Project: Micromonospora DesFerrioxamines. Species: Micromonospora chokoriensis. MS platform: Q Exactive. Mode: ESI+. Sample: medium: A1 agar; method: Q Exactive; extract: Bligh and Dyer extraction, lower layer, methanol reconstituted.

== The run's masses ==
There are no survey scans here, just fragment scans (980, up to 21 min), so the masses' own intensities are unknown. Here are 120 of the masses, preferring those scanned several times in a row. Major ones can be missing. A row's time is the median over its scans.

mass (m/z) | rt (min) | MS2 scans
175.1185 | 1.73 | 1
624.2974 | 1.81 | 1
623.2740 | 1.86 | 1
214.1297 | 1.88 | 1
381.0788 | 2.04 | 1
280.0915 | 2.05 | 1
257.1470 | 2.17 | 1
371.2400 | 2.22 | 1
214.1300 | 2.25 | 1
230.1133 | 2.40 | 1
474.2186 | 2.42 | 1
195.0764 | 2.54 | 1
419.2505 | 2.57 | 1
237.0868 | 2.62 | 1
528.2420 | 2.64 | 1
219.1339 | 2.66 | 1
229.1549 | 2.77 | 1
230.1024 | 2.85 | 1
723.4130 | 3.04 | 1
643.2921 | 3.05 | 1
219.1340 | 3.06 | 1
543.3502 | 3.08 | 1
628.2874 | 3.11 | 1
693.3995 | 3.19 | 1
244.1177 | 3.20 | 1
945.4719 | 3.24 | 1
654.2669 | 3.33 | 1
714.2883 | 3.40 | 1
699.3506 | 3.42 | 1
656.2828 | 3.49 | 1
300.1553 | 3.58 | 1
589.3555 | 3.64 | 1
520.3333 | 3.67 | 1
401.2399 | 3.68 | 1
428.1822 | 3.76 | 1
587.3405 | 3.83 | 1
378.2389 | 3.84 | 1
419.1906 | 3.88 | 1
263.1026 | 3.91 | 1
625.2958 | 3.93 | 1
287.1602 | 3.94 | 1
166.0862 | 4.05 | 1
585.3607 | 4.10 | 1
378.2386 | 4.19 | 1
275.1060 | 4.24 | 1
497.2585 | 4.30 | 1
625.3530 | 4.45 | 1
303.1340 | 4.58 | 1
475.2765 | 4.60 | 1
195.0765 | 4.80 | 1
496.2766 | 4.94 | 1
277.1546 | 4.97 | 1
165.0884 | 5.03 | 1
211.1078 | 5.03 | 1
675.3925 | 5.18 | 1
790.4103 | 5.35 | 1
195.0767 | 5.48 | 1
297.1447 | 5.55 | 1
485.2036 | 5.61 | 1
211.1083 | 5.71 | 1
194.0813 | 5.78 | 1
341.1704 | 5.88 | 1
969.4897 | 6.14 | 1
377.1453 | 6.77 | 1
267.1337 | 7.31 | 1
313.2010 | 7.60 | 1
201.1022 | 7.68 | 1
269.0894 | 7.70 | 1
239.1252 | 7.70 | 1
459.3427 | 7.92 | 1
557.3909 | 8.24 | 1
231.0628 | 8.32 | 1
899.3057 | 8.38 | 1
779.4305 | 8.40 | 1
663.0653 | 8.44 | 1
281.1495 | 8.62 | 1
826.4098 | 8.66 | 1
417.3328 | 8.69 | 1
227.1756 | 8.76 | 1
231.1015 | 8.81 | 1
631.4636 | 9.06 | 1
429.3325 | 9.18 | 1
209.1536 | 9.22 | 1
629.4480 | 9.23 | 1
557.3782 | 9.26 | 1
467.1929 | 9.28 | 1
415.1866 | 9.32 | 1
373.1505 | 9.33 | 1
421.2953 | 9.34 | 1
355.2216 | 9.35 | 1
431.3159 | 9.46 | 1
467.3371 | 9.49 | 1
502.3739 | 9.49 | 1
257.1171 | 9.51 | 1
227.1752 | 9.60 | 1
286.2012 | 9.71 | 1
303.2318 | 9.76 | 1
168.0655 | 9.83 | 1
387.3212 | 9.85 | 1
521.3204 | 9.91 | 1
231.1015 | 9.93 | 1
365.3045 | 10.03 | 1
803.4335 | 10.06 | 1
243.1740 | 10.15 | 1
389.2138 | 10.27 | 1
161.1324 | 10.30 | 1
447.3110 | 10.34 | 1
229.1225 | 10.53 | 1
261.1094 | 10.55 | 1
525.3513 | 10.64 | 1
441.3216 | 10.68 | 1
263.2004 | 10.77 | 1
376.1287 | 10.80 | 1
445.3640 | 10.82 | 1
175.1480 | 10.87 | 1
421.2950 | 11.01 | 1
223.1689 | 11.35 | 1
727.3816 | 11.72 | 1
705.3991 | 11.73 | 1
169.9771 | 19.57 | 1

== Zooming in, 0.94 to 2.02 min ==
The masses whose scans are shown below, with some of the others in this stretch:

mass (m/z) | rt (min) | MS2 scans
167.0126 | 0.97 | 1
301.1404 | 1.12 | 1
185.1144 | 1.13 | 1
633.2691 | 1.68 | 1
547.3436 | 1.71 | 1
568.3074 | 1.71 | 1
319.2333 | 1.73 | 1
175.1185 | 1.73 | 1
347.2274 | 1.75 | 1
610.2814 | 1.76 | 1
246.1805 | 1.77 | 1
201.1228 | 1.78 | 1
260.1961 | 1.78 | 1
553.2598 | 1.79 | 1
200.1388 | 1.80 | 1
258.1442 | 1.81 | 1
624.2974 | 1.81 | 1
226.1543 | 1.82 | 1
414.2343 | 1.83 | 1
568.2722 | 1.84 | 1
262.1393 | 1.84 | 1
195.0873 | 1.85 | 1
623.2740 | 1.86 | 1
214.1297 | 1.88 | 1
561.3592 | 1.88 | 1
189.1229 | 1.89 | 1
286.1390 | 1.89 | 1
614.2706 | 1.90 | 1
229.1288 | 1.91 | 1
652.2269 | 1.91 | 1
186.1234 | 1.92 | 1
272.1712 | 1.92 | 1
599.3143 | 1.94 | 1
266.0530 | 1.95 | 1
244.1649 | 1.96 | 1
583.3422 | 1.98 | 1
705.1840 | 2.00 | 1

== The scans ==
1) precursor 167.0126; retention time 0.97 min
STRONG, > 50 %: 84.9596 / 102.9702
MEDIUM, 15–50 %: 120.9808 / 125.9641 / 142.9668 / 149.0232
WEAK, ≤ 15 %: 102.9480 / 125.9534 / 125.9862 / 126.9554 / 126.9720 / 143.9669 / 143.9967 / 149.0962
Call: Likely inorganic or metal-containing ion. Estimated probability 0.80.

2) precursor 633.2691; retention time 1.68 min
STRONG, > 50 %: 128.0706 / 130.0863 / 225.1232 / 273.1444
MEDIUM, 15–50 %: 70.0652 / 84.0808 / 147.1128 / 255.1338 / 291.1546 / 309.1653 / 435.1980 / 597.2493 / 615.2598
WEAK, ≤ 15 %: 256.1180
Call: Ion C24H45N2O17+, likely [M+H]+ of C24H44N2O17; structure open. Estimated probability 0.89.
Fragment ions: m/z 70.0652 C4H8N+; m/z 84.0808 C5H10N+; m/z 128.0706 C6H10NO2+; m/z 130.0863 C6H12NO2+; m/z 147.1128 C6H15N2O2+; m/z 225.1232 C11H17N2O3+; m/z 255.1338 C12H19N2O4+; m/z 256.1180 C12H18NO5+; m/z 273.1444 C12H21N2O5+; m/z 291.1546 C12H23N2O6+; m/z 309.1653 C12H25N2O7+; m/z 435.1980 C18H31N2O10+; m/z 597.2493 C24H41N2O15+; m/z 615.2598 C24H43N2O16+

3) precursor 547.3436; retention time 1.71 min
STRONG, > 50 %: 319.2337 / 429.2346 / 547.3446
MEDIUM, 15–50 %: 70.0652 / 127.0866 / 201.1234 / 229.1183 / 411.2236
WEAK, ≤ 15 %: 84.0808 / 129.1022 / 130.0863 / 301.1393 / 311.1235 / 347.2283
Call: Ion C24H47N6O8+, likely [M+H]+ of C24H46N6O8; structure open. Estimated probability 0.91. Likely class: Fatty Acyls.
Fragment ions: m/z 70.0652 C4H8N+; m/z 84.0808 C5H10N+; m/z 127.0866 C6H11N2O+; m/z 129.1022 C6H13N2O+; m/z 130.0863 C6H12NO2+; m/z 201.1234 C9H17N2O3+; m/z 229.1183 C10H17N2O4+; m/z 301.1393 C13H21N2O6+; m/z 319.2337 C14H31N4O4+; m/z 347.2283 C15H31N4O5+; m/z 429.2346 C19H33N4O7+; m/z 547.3446 precursor
Possible structures for C24H46N6O8 [M+H]+ (probability): 0.44 NCCCCCN(O)C(=O)CCC(=O)NCCCCCN(O)C(=O)CCC(=O)NCCCCCN(O)C=O; 0.11 CC(=O)N(O)CCCCN=C(O)CCC(=O)N(O)CCCCCN=C(O)CCC(=O)N(O)CCCCCN; 0.45 something else

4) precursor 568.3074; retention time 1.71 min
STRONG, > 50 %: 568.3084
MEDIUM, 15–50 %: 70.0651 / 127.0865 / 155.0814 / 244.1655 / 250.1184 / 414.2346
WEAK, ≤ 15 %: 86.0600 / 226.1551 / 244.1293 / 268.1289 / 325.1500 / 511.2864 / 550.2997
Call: Low-mass fragments fit 155.0814 C7H11N2O2+, 127.0865 C6H11N2O+, 86.0600 C4H8NO+, 70.0651 C4H8N+. Often a marker: 70.0651 (proline immonium); isomers are possible. Ranked ion formulas (unconfirmed): C25H42N7O8+, score 0.11. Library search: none.

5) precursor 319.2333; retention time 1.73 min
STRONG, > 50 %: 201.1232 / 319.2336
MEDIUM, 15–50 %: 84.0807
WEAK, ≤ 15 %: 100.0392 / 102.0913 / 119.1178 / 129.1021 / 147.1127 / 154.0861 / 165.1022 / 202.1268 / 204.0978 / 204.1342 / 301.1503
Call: Ion C14H31N4O4+, likely [M+H]+ of C14H30N4O4; structure open. Estimated probability 0.89.
Fragment ions: m/z 84.0807 C5H10N+; m/z 100.0392 C4H6NO2+; m/z 102.0913 C5H12NO+; m/z 119.1178 C5H15N2O+; m/z 129.1021 C6H13N2O+; m/z 147.1127 C6H15N2O2+; m/z 154.0861 C8H12NO2+; m/z 165.1022 C9H13N2O+; m/z 201.1232 C9H17N2O3+; m/z 204.0978 C7H14N3O4+; m/z 319.2336 precursor
Possible structures for C14H30N4O4 [M+H]+ (probability): 0.17 NCCCCCN(O)C(=O)CCC(=O)NCCCCCNO (in silico); 0.04 NCCCCCN(O)C(=O)CCC(=O)N(O)CCCCCN (in silico); 0.79 something else

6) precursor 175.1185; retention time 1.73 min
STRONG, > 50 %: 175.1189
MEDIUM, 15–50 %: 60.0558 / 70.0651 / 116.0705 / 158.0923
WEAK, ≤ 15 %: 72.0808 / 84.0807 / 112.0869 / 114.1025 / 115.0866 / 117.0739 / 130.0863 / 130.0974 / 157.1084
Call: [M+H]+ of Arginine (C6H14N4O2); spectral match. N=C(N)NCCCC(N)C(=O)O Isomers are not excluded.
Fragment ions: m/z 70.0651 C4H8N+; m/z 72.0808 C4H10N+; m/z 112.0869 C5H10N3+; m/z 114.1025 C5H12N3+; m/z 115.0866 C5H11N2O+; m/z 116.0705 C5H10NO2+ (piece *CCCC(N)C(=O)O); m/z 130.0974 C5H12N3O+; m/z 157.1084 C6H13N4O+; m/z 158.0923 C6H12N3O2+; m/z 175.1189 precursor

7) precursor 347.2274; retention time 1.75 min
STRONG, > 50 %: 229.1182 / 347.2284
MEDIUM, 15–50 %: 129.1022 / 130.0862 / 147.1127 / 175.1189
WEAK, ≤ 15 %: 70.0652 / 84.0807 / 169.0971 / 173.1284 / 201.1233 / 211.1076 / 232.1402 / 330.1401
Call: Low-mass fragments fit 173.1284 C8H17N2O2+, 169.0971 C8H13N2O2+, 147.1127 C6H15N2O2+, 130.0862 C6H12NO2+, 129.1022 C6H13N2O+, 84.0807 C5H10N+, 70.0652 C4H8N+. Formula: undetermined. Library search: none.

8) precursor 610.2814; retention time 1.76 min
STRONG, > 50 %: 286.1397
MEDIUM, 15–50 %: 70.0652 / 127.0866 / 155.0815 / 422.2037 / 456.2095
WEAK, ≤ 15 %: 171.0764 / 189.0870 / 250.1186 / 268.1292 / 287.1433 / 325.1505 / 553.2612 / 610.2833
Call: Tentatively NCC(=O)N1CCCC1C(=O)N1CC(O)CC1C(=O)NCC(=O)N1CCCC1C(=O)N1CC(O)CC1C(=O)NCC(=O)O or a related isomer (C26H39N7O10, [M+H]+). Estimated probability 0.61.
Fragment ions: m/z 70.0652 C4H8N+; m/z 127.0866 C6H11N2O+; m/z 155.0815 C7H11N2O2+; m/z 171.0764 C7H11N2O3+; m/z 189.0870 C7H13N2O4+; m/z 250.1186 C12H16N3O3+; m/z 268.1292 C12H18N3O4+; m/z 286.1397 C12H20N3O5+; m/z 325.1505 C14H21N4O5+; m/z 422.2037 C19H28N5O6+; m/z 456.2095 C19H30N5O8+; m/z 553.2612 C24H37N6O9+; m/z 610.2833 precursor

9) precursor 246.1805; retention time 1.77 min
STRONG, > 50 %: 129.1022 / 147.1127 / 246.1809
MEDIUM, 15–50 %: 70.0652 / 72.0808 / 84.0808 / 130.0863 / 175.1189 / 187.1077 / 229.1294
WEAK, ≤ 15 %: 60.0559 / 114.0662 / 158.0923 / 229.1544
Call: Formula C11H23N3O3 ([M+H]+), rings plus double bonds: 2. No structure assigned.
Fragment ions: m/z 70.0652 C4H8N+; m/z 72.0808 C4H10N+; m/z 84.0808 C5H10N+; m/z 114.0662 C4H8N3O+; m/z 129.1022 C6H13N2O+; m/z 130.0863 C6H12NO2+; m/z 147.1127 C6H15N2O2+; m/z 158.0923 C6H12N3O2+; m/z 187.1077 C8H15N2O3+; m/z 229.1544 C11H21N2O3+; m/z 246.1809 precursor

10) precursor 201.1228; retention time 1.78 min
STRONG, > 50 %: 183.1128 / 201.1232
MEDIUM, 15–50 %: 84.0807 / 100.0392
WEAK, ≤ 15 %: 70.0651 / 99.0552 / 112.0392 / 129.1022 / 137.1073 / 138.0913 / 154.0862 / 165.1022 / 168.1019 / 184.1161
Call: Ion formula C9H17N2O3+; adduct and structure open. Estimated probability 0.99.
Fragment ions: m/z 70.0651 C4H8N+; m/z 84.0807 C5H10N+; m/z 99.0552 C4H7N2O+; m/z 100.0392 C4H6NO2+; m/z 112.0392 C5H6NO2+; m/z 129.1022 C6H13N2O+; m/z 137.1073 C8H13N2+; m/z 138.0913 C8H12NO+; m/z 154.0862 C8H12NO2+; m/z 165.1022 C9H13N2O+; m/z 183.1128 C9H15N2O2+; m/z 201.1232 precursor

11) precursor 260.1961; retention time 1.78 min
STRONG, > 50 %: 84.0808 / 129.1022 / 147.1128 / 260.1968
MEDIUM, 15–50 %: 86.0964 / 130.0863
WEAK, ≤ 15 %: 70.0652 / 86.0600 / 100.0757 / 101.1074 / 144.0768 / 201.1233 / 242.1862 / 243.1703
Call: Formula C12H25N3O3, ion [M+H]+. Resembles H-Lys-Leu-OH (CC(C)CC(NC(=O)C(N)CCCCN)C(=O)O) but not peak for peak; possibly an isomer. Alternative with the same formula: isoleucyl-lysine (CCC(C)C(N)C(=O)NC(CCCCN)C(=O)O). (Carboxylic acids and derivatives).
Fragment ions: m/z 84.0808 C5H10N+; m/z 86.0964 C5H12N+; m/z 101.1074 C5H13N2+; m/z 129.1022 C6H13N2O+; m/z 130.0863 C6H12NO2+; m/z 147.1128 C6H15N2O2+; m/z 242.1862 C12H24N3O2+; m/z 243.1703 C12H23N2O3+; m/z 260.1968 precursor

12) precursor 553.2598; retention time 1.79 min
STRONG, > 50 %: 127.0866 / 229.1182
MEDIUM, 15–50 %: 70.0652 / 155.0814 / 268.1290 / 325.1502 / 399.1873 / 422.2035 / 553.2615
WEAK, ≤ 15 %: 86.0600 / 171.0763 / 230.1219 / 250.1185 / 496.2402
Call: Tentatively NCC(=O)N1CCCC1C(=O)N1CC(O)CC1C(=O)NCC(=O)N1CCCC1C(=O)N1CC(O)CC1C(=O)O or a related isomer (C24H36N6O9, [M+H]+). Estimated probability 0.52. Likely class: Carboxylic acids and derivatives.
Fragment ions: m/z 70.0652 C4H8N+; m/z 86.0600 C4H8NO+; m/z 127.0866 C6H11N2O+; m/z 155.0814 C7H11N2O2+; m/z 171.0763 C7H11N2O3+; m/z 229.1182 C10H17N2O4+; m/z 250.1185 C12H16N3O3+; m/z 268.1290 C12H18N3O4+; m/z 399.1873 C17H27N4O7+; m/z 422.2035 C19H28N5O6+; m/z 496.2402 C22H34N5O8+; m/z 553.2615 precursor
Possible structures for C24H36N6O9 [M+H]+ (probability): 0.37 NCC(=O)N1CCCC1C(=O)N1CC(O)CC1C(=O)NCC(=O)N1CCCC1C(=O)N1CC(O)CC1C(=O)O; 0.63 something else

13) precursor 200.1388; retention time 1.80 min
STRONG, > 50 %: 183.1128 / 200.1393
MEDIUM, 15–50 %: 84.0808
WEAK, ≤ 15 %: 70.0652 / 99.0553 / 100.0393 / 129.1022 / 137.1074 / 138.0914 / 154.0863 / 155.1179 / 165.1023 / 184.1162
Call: Ion formula C9H18N3O2+; adduct and structure open. Estimated probability 1.00.
Fragment ions: m/z 84.0808 C5H10N+; m/z 99.0553 C4H7N2O+; m/z 100.0393 C4H6NO2+; m/z 129.1022 C6H13N2O+; m/z 154.0863 C8H12NO2+; m/z 155.1179 C8H15N2O+; m/z 165.1023 C9H13N2O+; m/z 183.1128 C9H15N2O2+; m/z 200.1393 precursor
Possible structures for C9H17N3O2 [M+H]+ (probability): 0.42 3-(4-aminobutyl)-6-methylpiperazine-2,5-dione, CC1NC(=O)C(CCCCN)NC1=O; 0.58 something else

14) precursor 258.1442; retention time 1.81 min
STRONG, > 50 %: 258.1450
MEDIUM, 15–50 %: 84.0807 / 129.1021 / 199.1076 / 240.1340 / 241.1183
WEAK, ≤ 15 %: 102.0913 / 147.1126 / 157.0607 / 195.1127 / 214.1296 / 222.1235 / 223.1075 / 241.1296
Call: Ion formula C11H20N3O4+; adduct and structure open. Estimated probability 0.99. Likely class: Carboxylic acids and derivatives.
Fragment ions: m/z 84.0807 C5H10N+; m/z 102.0913 C5H12NO+; m/z 129.1021 C6H13N2O+; m/z 147.1126 C6H15N2O2+; m/z 157.0607 C6H9N2O3+; m/z 195.1127 C10H15N2O2+; m/z 199.1076 C9H15N2O3+; m/z 222.1235 C11H16N3O2+; m/z 223.1075 C11H15N2O3+; m/z 240.1340 C11H18N3O3+; m/z 241.1183 C11H17N2O4+; m/z 258.1450 precursor

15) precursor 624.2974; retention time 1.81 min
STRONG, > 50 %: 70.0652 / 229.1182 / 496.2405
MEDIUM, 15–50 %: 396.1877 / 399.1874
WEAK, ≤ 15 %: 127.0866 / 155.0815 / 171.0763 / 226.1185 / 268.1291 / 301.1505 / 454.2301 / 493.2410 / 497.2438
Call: Low-mass fragments fit 171.0763 C7H11N2O3+, 155.0815 C7H11N2O2+, 127.0866 C6H11N2O+, 70.0652 C4H8N+. Often a marker: 70.0652 (proline immonium); isomers are possible. Formula: undetermined. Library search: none.

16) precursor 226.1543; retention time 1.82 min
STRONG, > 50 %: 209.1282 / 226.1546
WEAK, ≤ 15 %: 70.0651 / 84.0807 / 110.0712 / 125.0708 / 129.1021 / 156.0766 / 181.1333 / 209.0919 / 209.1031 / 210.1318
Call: Ion formula C11H20N3O2+; adduct and structure open. Estimated probability 0.95. Likely class: Carboxylic acids and derivatives.
Fragment ions: m/z 84.0807 C5H10N+; m/z 110.0712 C5H8N3+; m/z 125.0708 C6H9N2O+; m/z 209.1282 C11H17N2O2+; m/z 226.1546 precursor

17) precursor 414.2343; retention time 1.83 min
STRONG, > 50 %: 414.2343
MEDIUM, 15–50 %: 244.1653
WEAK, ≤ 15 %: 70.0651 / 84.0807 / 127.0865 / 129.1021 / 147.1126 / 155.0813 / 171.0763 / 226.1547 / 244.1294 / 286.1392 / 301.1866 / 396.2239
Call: Ion formula C18H32N5O6+; adduct and structure open. Estimated probability 1.00. Likely class: Polypeptides.
Fragment ions: m/z 70.0651 C4H8N+; m/z 84.0807 C5H10N+; m/z 127.0865 C6H11N2O+; m/z 129.1021 C6H13N2O+; m/z 147.1126 C6H15N2O2+; m/z 155.0813 C7H11N2O2+; m/z 171.0763 C7H11N2O3+; m/z 226.1547 C11H20N3O2+; m/z 244.1294 C10H18N3O4+; m/z 244.1653 C11H22N3O3+; m/z 286.1392 C12H20N3O5+; m/z 301.1866 C13H25N4O4+; m/z 396.2239 C18H30N5O5+; m/z 414.2343 precursor

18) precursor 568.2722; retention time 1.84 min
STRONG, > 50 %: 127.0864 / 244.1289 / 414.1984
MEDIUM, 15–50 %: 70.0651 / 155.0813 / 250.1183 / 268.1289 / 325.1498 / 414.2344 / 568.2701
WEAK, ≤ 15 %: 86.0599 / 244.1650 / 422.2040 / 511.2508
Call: Ion C24H38N7O9+, likely [M+H]+ of C24H37N7O9; structure open. Estimated probability 0.93. Likely class: Polypeptides.
Fragment ions: m/z 70.0651 C4H8N+; m/z 86.0599 C4H8NO+; m/z 127.0864 C6H11N2O+; m/z 155.0813 C7H11N2O2+; m/z 244.1289 C10H18N3O4+; m/z 244.1650 C11H22N3O3+; m/z 250.1183 C12H16N3O3+; m/z 268.1289 C12H18N3O4+; m/z 414.1984 C17H28N5O7+; m/z 414.2344 C18H32N5O6+; m/z 422.2040 C19H28N5O6+; m/z 511.2508 C22H35N6O8+; m/z 568.2701 precursor

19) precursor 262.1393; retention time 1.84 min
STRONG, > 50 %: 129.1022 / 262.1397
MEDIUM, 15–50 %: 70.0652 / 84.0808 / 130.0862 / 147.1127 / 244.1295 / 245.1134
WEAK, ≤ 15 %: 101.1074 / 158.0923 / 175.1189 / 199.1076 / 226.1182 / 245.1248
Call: Best ion formula, uncertain: C10H20N3O5+. This spectrum alone may not be enough to confirm it. Estimated probability 0.65.
Fragment ions: m/z 70.0652 C4H8N+; m/z 84.0808 C5H10N+; m/z 101.1074 C5H13N2+; m/z 129.1022 C6H13N2O+; m/z 130.0862 C6H12NO2+; m/z 147.1127 C6H15N2O2+; m/z 158.0923 C6H12N3O2+; m/z 199.1076 C9H15N2O3+; m/z 226.1182 C10H16N3O3+; m/z 244.1295 C10H18N3O4+; m/z 245.1134 C10H17N2O5+; m/z 262.1397 precursor

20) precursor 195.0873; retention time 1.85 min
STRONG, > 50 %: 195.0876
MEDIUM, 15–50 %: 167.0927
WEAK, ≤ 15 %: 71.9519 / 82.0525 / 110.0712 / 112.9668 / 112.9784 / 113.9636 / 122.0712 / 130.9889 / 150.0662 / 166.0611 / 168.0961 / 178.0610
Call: Ion C8H11N4O2+, likely [M+H]+ of C8H10N4O2; structure open. Estimated probability 0.95. Likely class: Carboxylic acids and derivatives.
Fragment ions: m/z 110.0712 C5H8N3+; m/z 122.0712 C6H8N3+; m/z 150.0662 C7H8N3O+; m/z 166.0611 C7H8N3O2+; m/z 167.0927 C7H11N4O+; m/z 178.0610 C8H8N3O2+; m/z 195.0876 precursor
Possible structures for C8H10N4O2 [M+H]+ (probability): 0.44 Cyclo(-Gly-His), O=C1CNC(=O)C(Cc2cnc[nH]2)N1; 0.56 something else

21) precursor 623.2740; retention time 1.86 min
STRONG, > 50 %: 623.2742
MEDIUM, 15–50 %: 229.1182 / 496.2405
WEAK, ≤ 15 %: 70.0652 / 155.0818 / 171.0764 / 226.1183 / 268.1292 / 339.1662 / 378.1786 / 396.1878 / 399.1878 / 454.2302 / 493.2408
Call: Low-mass fragments fit 171.0764 C7H11N2O3+, 70.0652 C4H8N+. Often a marker: 70.0652 (proline immonium); isomers are possible. Formula: undetermined. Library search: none.

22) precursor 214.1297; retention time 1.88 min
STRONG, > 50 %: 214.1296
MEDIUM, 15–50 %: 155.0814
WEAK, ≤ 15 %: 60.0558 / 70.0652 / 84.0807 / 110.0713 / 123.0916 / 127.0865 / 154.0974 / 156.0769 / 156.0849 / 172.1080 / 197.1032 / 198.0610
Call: Ion C8H16N5O2+, likely [M+H]+ of C8H15N5O2; structure open. Estimated probability 0.96.
Fragment ions: m/z 70.0652 C4H8N+; m/z 110.0713 C5H8N3+; m/z 127.0865 C6H11N2O+; m/z 154.0974 C7H12N3O+; m/z 155.0814 C7H11N2O2+; m/z 172.1080 C7H14N3O2+; m/z 197.1032 C8H13N4O2+; m/z 214.1296 precursor
Possible structures for C8H15N5O2 [M+H]+ (probability): 0.40 2-[3-[(2S)-3,6-dioxopiperazin-2-yl]propyl]guanidine, NC(N)=NCCCC1NC(=O)CNC1=O; 0.07 CNC(=O)C(CCCN=C(N)N)N=C=O; 0.53 something else

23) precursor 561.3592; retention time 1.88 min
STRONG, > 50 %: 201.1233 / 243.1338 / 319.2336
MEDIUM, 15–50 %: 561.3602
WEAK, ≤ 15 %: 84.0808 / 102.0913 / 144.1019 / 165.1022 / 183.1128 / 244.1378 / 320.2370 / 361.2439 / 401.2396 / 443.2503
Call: Level 2: deferoxamine | C25H48N6O8 | [M+H]+ | CC(=O)N(O)CCCCCNC(=O)CCC(=O)N(O)CCCCCNC(=O)CCC(=O)N(O)CCCCCN Isomers are not excluded.
Fragment ions: m/z 84.0808 C5H10N+; m/z 102.0913 C5H12NO+; m/z 144.1019 C7H14NO2+ (piece *CCCCCN(O)C(C)=O); m/z 165.1022 C9H13N2O+; m/z 183.1128 C9H15N2O2+; m/z 201.1233 C9H17N2O3+; m/z 243.1338 C11H19N2O4+ (piece *C(=O)CCC(=O)NCCCCCN(O)C(C)=O); m/z 319.2336 C14H31N4O4+ (piece *N(O)CCCCCNC(=O)CCC(=O)N(O)CCCCCN); m/z 361.2439 C16H33N4O5+; m/z 401.2396 C18H33N4O6+; m/z 443.2503 C20H35N4O7+; m/z 561.3602 precursor

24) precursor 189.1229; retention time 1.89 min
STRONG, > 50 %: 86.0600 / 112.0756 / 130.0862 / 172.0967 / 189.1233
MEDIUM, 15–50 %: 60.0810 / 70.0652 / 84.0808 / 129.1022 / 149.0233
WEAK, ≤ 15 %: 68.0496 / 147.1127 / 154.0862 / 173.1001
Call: Ion C8H17N2O3+, likely [M+H]+ of C8H16N2O3; structure open. Estimated probability 0.88.
Fragment ions: m/z 60.0810 C3H10N+; m/z 70.0652 C4H8N+; m/z 84.0808 C5H10N+; m/z 86.0600 C4H8NO+; m/z 112.0756 C6H10NO+; m/z 129.1022 C6H13N2O+; m/z 130.0862 C6H12NO2+; m/z 154.0862 C8H12NO2+; m/z 172.0967 C8H14NO3+; m/z 189.1233 precursor
Possible structures for C8H16N2O3 [M+H]+ (probability): 0.29 CC(=O)NCCCC(N)CC(=O)O; 0.11 N-alpha-acetyllysine, CC(=O)NC(CCCCN)C(=O)O; 0.60 something else

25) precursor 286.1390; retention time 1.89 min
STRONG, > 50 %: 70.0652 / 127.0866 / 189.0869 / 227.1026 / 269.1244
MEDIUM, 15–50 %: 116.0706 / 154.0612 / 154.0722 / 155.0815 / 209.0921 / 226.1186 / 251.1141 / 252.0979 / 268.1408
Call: Best ion formula, uncertain: C12H20N3O5+. Estimated probability 0.59. Likely class: Carboxylic acids and derivatives. Possibly formed in the source.
Fragment ions: m/z 70.0652 C4H8N+; m/z 116.0706 C5H10NO2+; m/z 127.0866 C6H11N2O+; m/z 154.0612 C6H8N3O2+; m/z 155.0815 C7H11N2O2+; m/z 189.0869 C7H13N2O4+; m/z 209.0921 C10H13N2O3+; m/z 226.1186 C10H16N3O3+; m/z 227.1026 C10H15N2O4+; m/z 252.0979 C11H14N3O4+

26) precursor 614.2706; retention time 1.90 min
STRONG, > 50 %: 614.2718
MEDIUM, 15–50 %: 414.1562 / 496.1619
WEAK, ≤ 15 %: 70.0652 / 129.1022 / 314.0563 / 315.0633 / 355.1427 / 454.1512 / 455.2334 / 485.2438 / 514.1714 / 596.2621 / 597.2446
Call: Neutral losses: NH3 to 597.2446. Low-mass fragments fit 129.1022 C6H13N2O+, 70.0652 C4H8N+. Often a marker: 70.0652 (proline immonium); isomers are possible. Formula: undetermined. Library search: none.

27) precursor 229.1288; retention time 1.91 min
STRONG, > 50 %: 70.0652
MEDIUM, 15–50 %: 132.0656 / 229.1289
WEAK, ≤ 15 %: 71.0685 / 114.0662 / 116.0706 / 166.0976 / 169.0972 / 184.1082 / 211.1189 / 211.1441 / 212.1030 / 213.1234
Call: Likely CC1NC(=NCCCC(N)C(=O)O)N=C1O (C9H16N4O3, [M+H]+). Estimated probability 0.85. Likely class: Carboxylic acids and derivatives.
Fragment ions: m/z 70.0652 C4H8N+; m/z 114.0662 C4H8N3O+ (piece *N=C1N=C(O)C(C)N1); m/z 116.0706 C5H10NO2+ (piece *CCCC(N)C(=O)O); m/z 132.0656 C5H10NO3+; m/z 166.0976 C8H12N3O+; m/z 169.0972 C8H13N2O2+; m/z 211.1189 C9H15N4O2+; m/z 229.1289 precursor
Possible structures for C9H16N4O3 [M+H]+ (probability): 0.85 CC1NC(=NCCCC(N)C(=O)O)N=C1O; 0.15 something else

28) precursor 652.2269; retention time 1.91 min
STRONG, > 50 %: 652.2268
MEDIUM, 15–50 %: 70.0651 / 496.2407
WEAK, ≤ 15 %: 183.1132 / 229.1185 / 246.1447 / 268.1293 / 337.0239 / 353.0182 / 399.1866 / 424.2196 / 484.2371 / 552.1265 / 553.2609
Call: Low-mass fragments fit 70.0651 C4H8N+. Often a marker: 70.0651 (proline immonium); isomers are possible. Formula: undetermined. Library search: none.

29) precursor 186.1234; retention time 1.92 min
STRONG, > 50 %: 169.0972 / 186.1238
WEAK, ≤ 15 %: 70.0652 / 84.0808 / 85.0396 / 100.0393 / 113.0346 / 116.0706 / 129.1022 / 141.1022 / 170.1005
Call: Ion formula C8H16N3O2+; adduct and structure open. Estimated probability 0.99. Likely class: Carboxylic acids and derivatives.
Fragment ions: m/z 70.0652 C4H8N+; m/z 84.0808 C5H10N+; m/z 85.0396 C3H5N2O+; m/z 113.0346 C4H5N2O2+; m/z 116.0706 C5H10NO2+; m/z 141.1022 C7H13N2O+; m/z 169.0972 C8H13N2O2+; m/z 186.1238 precursor
Possible structures for C8H15N3O2 [M+H]+ (probability): 0.34 NCCCCC1NC(=O)CNC1=O; 0.66 something else

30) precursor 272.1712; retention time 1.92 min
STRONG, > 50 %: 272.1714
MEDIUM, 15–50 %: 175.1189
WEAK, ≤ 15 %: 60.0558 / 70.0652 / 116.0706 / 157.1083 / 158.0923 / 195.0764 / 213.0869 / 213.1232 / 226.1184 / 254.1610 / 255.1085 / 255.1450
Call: Ion C11H22N5O3+, likely [M+H]+ of C11H21N5O3; structure open. Estimated probability 0.95. Likely class: Carboxylic acids and derivatives.
Fragment ions: m/z 70.0652 C4H8N+; m/z 116.0706 C5H10NO2+; m/z 157.1083 C6H13N4O+; m/z 158.0923 C6H12N3O2+; m/z 175.1189 C6H15N4O2+; m/z 213.1232 C10H17N2O3+; m/z 226.1184 C10H16N3O3+; m/z 254.1610 C11H20N5O2+; m/z 255.1450 C11H19N4O3+; m/z 272.1714 precursor

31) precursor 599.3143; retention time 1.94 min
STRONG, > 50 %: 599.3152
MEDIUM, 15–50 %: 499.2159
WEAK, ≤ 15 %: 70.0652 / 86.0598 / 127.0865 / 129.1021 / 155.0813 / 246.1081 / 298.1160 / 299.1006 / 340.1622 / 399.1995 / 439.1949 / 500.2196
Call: Low-mass fragments fit 155.0813 C7H11N2O2+, 129.1021 C6H13N2O+, 127.0865 C6H11N2O+, 86.0598 C4H8NO+, 70.0652 C4H8N+. Often a marker: 70.0652 (proline immonium); isomers are possible. Formula: undetermined. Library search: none.

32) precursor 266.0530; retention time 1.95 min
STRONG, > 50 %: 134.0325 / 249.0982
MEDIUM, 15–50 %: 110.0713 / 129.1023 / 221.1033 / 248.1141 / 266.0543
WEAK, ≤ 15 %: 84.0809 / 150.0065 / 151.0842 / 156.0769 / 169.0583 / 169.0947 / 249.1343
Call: Low-mass fragments fit 156.0769 C6H10N3O2+, 129.1023 C6H13N2O+, 110.0713 C5H8N3+, 84.0809 C5H10N+. Often a marker: 110.0713 (histidine immonium); isomers are possible. Formula: undetermined. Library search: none.

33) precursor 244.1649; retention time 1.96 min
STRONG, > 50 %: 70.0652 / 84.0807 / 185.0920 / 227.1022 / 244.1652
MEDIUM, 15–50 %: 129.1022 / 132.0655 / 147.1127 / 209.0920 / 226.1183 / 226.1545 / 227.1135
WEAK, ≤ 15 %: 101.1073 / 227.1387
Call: Tentatively Lysylproline, NCCCCC(N)C(=O)N1CCCC1C(=O)O or a related isomer (C11H21N3O3, [M+H]+). Estimated probability 0.54. Likely class: Carboxylic acids and derivatives.
Fragment ions: m/z 70.0652 C4H8N+; m/z 84.0807 C5H10N+; m/z 101.1073 C5H13N2+; m/z 129.1022 C6H13N2O+; m/z 132.0655 C5H10NO3+; m/z 147.1127 C6H15N2O2+; m/z 185.0920 C8H13N2O3+; m/z 226.1545 C11H20N3O2+; m/z 227.1387 C11H19N2O3+; m/z 244.1652 precursor
Possible structures for C11H21N3O3 [M+H]+ (probability): 0.23 Lysylproline, NCCCCC(N)C(=O)N1CCCC1C(=O)O; 0.77 something else

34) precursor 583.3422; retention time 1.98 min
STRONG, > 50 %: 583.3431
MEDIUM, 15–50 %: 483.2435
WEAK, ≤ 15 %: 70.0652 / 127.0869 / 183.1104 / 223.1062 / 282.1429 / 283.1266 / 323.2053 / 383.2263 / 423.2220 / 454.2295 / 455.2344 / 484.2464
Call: [M+Na]+ of C25H48N6O8: deferoxamine, CC(=O)N(O)CCCCCNC(=O)CCC(=O)N(O)CCCCCNC(=O)CCC(=O)N(O)CCCCCN, or an isomer much like it. Estimated probability 0.97.
Fragment ions: m/z 70.0652 C4H8N+; m/z 127.0869 C6H11N2O+; m/z 183.1104 C7H16N2NaO2+; m/z 282.1429 C11H21N3NaO4+; m/z 283.1266 C11H20N2NaO5+; m/z 383.2263 C16H32N4NaO5+; m/z 423.2220 C18H32N4NaO6+; m/z 454.2295 C20H35N2NaO8+•; m/z 483.2435 C20H36N4NaO8+; m/z 583.3431 precursor
Possible structures for C25H48N6O8 [M+Na]+ (probability): 0.17 deferoxamine, CC(=O)N(O)CCCCCNC(=O)CCC(=O)N(O)CCCCCNC(=O)CCC(=O)N(O)CCCCCN; 0.10 CCCC(CNC(=O)CCC(=O)N(O)CCCCCN)N(O)C(=O)CCC(=O)NCCCCCN(O)C(C)=O; 0.09 CCC(=O)N(C(=O)N(O)CCCCCN)C(CC)CCN(O)C(=O)CCC(=O)NCCCCCN(O)C(C)=O; 0.08 CC(=O)ONCCCCCNC(=O)CCC(=O)N(O)CCCCCNC(=O)CCC(=O)N(O)CCCCCN; 0.56 something else

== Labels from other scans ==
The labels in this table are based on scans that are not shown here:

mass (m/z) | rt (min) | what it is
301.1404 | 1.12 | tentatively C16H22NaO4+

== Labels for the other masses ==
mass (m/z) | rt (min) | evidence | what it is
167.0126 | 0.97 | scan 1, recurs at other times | probably an inorganic or metal-containing ion (perhaps background, or a peak's tail)
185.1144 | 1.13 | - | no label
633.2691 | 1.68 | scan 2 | probably C24H44N2O17 [M+H]+
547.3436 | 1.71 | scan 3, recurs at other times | probably C24H46N6O8 [M+H]+ (perhaps background, or a peak's tail)
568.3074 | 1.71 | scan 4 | no label
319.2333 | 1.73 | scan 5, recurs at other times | probably C14H30N4O4 [M+H]+ (perhaps background, or a peak's tail)
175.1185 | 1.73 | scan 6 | putatively Arginine, C6H14N4O2 [M+H]+
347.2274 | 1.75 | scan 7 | no label
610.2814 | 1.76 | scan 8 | tentatively NCC(=O)N1CCCC1C(=O)N1CC(O)CC1C(=O)NCC(=O)N1CCCC1C(=O)N1CC(O)CC1C(=O)NCC(=O)O or an isomer, C26H39N7O10 [M+H]+
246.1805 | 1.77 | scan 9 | probably C11H23N3O3 [M+H]+
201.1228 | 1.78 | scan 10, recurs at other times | C9H17N2O3+ (perhaps background, or a peak's tail)
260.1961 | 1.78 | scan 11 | tentatively H-Lys-Leu-OH or an isomer, C12H25N3O3 [M+H]+
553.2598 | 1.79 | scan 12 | tentatively NCC(=O)N1CCCC1C(=O)N1CC(O)CC1C(=O)NCC(=O)N1CCCC1C(=O)N1CC(O)CC1C(=O)O or an isomer, C24H36N6O9 [M+H]+
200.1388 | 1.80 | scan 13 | C9H18N3O2+
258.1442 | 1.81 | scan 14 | C11H20N3O4+
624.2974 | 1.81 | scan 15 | no label
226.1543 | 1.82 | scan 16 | C11H20N3O2+
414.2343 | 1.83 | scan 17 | C18H32N5O6+
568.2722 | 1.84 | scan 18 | probably C24H37N7O9 [M+H]+
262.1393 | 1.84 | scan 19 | tentatively C10H20N3O5+
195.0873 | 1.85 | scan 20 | probably C8H10N4O2 [M+H]+
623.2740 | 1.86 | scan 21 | no label
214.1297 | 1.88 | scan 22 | probably C8H15N5O2 [M+H]+
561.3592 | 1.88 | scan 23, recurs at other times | putatively deferoxamine, C25H48N6O8 [M+H]+ (perhaps background, or a peak's tail)
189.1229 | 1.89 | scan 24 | probably C8H16N2O3 [M+H]+
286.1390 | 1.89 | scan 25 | tentatively C12H20N3O5+
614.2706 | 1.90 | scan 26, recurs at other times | no label (perhaps background, or a peak's tail)
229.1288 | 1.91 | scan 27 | likely CC1NC(=NCCCC(N)C(=O)O)N=C1O, C9H16N4O3 [M+H]+
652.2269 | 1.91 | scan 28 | no label
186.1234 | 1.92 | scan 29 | C8H16N3O2+
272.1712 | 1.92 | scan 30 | probably C11H21N5O3 [M+H]+
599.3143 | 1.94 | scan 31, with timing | probably [M+K]+ of the molecule that gives 583.3422 (deferoxamine or an isomer)
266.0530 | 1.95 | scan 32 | no label
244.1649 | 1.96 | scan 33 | tentatively Lysylproline or an isomer, C11H21N3O3 [M+H]+
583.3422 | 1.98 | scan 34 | deferoxamine or an isomer, C25H48N6O8 [M+Na]+
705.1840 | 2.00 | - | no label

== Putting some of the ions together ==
- At 1.98 min, 2 masses probably come from one molecule, deferoxamine or an isomer (C25H48N6O8): 583.3422 [M+Na]+ and 599.3143 [M+K]+.